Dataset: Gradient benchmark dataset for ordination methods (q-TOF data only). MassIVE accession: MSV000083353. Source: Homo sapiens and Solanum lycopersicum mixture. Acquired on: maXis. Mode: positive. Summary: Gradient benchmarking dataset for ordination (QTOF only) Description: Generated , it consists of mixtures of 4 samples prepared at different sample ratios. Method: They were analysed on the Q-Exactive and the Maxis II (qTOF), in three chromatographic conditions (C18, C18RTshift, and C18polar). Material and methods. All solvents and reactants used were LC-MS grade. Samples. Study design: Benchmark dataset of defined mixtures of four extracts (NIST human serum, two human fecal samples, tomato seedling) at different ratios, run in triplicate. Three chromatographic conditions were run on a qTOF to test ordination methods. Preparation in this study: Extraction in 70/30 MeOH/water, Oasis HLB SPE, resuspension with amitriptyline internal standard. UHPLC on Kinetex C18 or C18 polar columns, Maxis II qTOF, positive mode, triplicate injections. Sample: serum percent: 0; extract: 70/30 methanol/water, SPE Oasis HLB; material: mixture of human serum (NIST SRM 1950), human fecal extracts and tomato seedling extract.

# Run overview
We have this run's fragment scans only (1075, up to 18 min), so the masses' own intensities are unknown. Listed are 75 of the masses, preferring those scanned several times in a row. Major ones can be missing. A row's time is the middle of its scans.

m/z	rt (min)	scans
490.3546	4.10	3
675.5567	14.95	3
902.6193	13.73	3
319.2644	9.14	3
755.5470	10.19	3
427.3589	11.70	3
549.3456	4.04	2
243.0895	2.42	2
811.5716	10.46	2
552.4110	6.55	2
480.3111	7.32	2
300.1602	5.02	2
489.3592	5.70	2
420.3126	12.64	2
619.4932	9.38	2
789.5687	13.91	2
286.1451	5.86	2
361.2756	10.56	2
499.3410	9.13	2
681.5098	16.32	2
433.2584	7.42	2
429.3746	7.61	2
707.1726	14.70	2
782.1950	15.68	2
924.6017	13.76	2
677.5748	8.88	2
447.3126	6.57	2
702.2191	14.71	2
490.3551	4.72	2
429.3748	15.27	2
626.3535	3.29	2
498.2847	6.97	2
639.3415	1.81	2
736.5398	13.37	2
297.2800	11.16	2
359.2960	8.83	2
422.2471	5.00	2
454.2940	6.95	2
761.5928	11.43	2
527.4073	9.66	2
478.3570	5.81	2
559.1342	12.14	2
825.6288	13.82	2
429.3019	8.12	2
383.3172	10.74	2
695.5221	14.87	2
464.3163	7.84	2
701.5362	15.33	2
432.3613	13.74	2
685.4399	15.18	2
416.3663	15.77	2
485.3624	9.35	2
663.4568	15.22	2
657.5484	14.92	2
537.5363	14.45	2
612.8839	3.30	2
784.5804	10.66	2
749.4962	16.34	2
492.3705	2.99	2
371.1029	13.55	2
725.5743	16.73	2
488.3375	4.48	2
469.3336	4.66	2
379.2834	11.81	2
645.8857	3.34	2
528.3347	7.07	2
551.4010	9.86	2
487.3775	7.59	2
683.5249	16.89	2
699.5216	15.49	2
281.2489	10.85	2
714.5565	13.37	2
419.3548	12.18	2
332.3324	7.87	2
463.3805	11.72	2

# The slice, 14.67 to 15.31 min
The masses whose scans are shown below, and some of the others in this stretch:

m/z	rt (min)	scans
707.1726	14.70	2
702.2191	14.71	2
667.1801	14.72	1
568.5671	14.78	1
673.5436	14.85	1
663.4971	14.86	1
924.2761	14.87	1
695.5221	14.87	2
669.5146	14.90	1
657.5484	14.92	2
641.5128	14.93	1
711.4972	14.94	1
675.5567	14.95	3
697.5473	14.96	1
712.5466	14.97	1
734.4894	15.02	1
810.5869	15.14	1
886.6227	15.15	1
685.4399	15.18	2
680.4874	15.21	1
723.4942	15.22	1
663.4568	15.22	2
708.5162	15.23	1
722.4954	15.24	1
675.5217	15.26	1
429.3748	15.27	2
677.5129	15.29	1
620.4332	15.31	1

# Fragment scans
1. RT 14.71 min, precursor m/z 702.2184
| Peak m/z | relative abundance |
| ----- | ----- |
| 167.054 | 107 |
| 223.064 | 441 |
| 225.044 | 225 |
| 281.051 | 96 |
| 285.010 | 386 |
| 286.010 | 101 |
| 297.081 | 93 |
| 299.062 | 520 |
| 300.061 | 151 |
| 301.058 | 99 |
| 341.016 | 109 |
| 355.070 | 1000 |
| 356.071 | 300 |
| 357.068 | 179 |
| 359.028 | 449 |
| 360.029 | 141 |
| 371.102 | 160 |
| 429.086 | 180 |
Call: Likely siloxane background ion.

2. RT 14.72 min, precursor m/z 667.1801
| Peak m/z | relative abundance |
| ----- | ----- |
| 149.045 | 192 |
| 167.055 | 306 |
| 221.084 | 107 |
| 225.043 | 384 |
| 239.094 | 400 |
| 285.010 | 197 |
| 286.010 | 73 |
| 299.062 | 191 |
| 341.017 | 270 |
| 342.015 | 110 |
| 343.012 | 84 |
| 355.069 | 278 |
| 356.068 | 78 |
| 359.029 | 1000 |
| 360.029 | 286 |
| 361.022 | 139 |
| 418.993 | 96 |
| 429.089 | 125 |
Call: Likely siloxane background ion.

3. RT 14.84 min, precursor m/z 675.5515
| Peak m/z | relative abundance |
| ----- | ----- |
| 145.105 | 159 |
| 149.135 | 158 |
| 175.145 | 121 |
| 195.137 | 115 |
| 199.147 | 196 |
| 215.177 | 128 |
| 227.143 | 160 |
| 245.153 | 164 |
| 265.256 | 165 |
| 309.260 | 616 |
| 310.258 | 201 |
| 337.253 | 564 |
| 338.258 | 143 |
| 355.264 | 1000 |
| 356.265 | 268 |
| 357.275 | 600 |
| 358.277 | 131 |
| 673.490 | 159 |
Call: No confident match or formula.

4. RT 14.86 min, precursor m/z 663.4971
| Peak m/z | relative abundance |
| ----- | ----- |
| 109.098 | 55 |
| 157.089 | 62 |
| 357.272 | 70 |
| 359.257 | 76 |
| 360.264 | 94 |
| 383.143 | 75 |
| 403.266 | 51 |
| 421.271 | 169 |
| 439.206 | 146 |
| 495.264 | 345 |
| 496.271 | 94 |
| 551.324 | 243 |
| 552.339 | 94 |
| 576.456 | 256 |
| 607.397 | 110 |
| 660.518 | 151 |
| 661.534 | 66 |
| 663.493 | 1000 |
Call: Tentative composition C36H68N2NaO7+. A better scan would help confirm this.

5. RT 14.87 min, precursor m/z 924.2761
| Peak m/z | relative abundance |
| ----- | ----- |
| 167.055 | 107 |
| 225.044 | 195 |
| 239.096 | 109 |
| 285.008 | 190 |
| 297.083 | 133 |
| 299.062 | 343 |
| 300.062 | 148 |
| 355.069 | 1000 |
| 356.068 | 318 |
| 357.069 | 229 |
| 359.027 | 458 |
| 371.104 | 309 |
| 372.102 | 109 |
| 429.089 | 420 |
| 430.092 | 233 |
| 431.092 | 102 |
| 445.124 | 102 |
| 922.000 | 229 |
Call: Likely siloxane background ion.

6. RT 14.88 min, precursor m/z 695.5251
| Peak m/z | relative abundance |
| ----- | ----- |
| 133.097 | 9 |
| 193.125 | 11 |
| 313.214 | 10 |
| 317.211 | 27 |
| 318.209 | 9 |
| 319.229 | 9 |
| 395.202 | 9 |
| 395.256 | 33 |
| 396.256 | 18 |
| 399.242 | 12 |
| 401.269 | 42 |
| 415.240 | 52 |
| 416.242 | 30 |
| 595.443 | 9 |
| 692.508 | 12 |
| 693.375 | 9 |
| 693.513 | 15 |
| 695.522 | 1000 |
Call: Composition C42H72NaO6+; not identified further. Another ion of the same compound would help confirm this.

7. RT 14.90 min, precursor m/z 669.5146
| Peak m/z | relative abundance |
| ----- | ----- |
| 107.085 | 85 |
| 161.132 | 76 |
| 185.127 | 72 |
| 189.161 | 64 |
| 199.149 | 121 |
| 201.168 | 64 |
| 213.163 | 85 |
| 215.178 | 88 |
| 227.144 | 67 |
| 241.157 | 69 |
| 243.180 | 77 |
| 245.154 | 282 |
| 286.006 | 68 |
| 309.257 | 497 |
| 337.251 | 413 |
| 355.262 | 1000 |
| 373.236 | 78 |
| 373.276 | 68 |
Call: Low-mass fragments fit 107.085 C8H11+. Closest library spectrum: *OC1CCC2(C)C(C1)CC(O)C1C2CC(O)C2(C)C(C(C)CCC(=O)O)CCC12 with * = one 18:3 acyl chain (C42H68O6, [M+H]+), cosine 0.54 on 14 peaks; too weak to name it.

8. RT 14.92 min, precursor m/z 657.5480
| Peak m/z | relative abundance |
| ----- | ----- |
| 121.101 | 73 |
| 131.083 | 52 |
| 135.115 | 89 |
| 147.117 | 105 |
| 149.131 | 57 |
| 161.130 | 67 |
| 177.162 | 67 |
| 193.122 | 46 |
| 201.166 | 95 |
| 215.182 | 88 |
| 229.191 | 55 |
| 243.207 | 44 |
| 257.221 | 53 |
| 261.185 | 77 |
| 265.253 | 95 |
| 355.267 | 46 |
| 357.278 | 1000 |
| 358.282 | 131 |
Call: C42H73O5+; most likely C42H72O5 as [M+H]+. No structure assigned. A better scan would help confirm this.
Peak formulas, by exact mass:
  m/z 121.101 C9H13+
  m/z 147.117 C11H15+
  m/z 193.122 C12H17O2+
  m/z 261.185 C17H25O2+
  m/z 265.253 C18H33O+
  m/z 357.278 C24H37O2+
Candidates for C42H72O5 [M+H]+, with the chance of each:
  CCCCCCCCC=CCCCCCCCC(=O)OC1CCC2(C)C(CCC3C2CC(O)C2(C)C(C(C)CCC(=O)O)CCC32)C1 0.13
  CCCCCCCCC=CCCCCCCCC(=O)OC1CCC2(C)C(C1)CC(O)C1C2CCC2(C)C(C(C)CCC(=O)O)CCC12 (in silico) 0.09
  CCCCCCCCC=CCCCCCCCC(=O)OC1CC2CC(O)CCC2(C)C2CCC3(C)C(C(C)CCC(=O)O)CCC3C12 0.04
  other 0.74

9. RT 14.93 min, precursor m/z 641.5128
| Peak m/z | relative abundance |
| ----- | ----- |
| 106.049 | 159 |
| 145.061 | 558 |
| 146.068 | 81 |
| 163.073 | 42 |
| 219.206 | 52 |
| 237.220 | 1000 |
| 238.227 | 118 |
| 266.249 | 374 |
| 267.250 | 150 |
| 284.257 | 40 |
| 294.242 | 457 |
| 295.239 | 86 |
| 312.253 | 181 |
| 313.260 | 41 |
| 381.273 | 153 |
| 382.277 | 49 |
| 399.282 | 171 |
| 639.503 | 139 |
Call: Composition C36H69N2O7+; not identified further.

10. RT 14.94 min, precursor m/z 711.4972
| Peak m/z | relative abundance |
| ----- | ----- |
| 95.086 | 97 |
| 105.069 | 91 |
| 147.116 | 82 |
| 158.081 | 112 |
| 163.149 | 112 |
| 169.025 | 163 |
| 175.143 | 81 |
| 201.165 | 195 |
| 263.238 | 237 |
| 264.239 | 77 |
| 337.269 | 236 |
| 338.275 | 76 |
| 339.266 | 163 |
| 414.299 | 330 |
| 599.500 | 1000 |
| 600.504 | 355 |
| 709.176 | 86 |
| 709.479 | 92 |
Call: Tentative composition C40H72O8P+. Another ion of the same compound would help confirm this.

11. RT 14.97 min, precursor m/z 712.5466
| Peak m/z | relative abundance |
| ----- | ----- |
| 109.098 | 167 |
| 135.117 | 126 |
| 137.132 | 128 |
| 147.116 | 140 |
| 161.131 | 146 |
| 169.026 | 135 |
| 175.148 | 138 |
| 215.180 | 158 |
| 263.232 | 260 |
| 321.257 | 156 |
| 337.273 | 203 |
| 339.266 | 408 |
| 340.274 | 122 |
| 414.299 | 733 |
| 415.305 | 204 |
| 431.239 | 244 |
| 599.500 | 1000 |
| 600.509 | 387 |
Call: Low-mass fragments fit 147.116 C11H15+, 135.117 C10H15+.

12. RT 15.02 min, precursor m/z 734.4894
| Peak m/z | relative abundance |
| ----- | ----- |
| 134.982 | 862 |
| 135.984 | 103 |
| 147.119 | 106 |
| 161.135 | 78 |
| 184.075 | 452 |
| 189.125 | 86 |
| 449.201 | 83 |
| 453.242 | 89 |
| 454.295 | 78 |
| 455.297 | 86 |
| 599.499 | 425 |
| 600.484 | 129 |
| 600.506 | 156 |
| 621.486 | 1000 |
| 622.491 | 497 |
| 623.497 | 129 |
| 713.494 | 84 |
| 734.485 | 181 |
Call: No annotation.

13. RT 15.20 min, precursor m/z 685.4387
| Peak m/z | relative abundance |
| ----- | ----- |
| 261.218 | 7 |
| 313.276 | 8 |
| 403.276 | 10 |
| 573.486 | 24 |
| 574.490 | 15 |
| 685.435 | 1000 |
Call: Composition C42H63NaO4P+; not identified further. Another ion of the same compound would help confirm this.

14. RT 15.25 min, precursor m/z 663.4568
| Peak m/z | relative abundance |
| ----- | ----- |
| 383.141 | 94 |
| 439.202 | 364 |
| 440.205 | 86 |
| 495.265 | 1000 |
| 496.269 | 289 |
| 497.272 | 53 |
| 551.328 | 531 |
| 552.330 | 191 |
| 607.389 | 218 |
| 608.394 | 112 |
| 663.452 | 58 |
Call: Putatively Tris(2,4-di-tert-butylphenyl)phosphate (C42H63O4P, [M+H]+): c1(C(C)(C)C)ccc(OP(=O)(Oc2ccc(C(C)(C)C)cc2C(C)(C)C)Oc2ccc(C(C)(C)C)cc2C(C)(C)C)c(C(C)(C)C)c1. Belongs to Organic phosphoric acids and derivatives.
Peak formulas, by exact mass:
  m/z 383.141 C22H24O4P+
  m/z 439.202 C26H32O4P+
  m/z 495.265 C30H40O4P+
  m/z 551.328 C34H48O4P+
  m/z 663.452 precursor

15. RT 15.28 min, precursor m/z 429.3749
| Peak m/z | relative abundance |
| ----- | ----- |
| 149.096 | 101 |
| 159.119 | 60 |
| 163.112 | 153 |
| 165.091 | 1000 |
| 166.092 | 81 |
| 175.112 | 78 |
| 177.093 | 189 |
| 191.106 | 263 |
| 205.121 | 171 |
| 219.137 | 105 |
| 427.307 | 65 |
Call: C29H49O2+; most likely C29H48O2 as [M+H]+. No structure assigned.
Peak formulas, by exact mass:
  m/z 149.096 C10H13O+
  m/z 163.112 C11H15O+
  m/z 165.091 C10H13O2+
  m/z 175.112 C12H15O+
  m/z 191.106 C12H15O2+
  m/z 219.137 C14H19O2+

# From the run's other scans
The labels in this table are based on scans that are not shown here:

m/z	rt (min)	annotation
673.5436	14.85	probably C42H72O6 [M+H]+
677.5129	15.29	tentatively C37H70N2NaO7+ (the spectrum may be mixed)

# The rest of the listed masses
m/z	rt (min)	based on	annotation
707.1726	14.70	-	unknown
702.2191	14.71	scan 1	probably a siloxane background ion
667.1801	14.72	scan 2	probably a siloxane background ion
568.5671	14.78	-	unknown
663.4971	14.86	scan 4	tentatively C36H68N2NaO7+
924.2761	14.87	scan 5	probably a siloxane background ion
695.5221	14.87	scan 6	probably C42H72NaO6+
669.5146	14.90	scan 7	unknown
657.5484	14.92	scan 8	probably C42H72O5 [M+H]+
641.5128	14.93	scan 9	probably C36H69N2O7+
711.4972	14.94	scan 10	tentatively C40H72O8P+
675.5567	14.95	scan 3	unknown
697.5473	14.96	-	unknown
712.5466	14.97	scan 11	unknown
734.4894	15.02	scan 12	unknown
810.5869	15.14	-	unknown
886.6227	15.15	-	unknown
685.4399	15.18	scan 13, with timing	probably [M+Na]+ of the molecule that gives 663.4568 (putatively Tris(2,4-di-tert-butylphenyl)phosphate), usually a lab contaminant
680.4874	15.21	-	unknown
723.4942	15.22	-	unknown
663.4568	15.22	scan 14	putatively Tris(2,4-di-tert-butylphenyl)phosphate, C42H63O4P [M+H]+, usually a lab contaminant
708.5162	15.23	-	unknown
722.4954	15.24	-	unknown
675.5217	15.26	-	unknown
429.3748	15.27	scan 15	probably C29H48O2 [M+H]+
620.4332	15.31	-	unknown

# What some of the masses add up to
- At 15.22 min, 2 masses probably come from one molecule, putatively Tris(2,4-di-tert-butylphenyl)phosphate (C42H63O4P), usually a lab contaminant: 663.4568 [M+H]+ and 685.4399 [M+Na]+.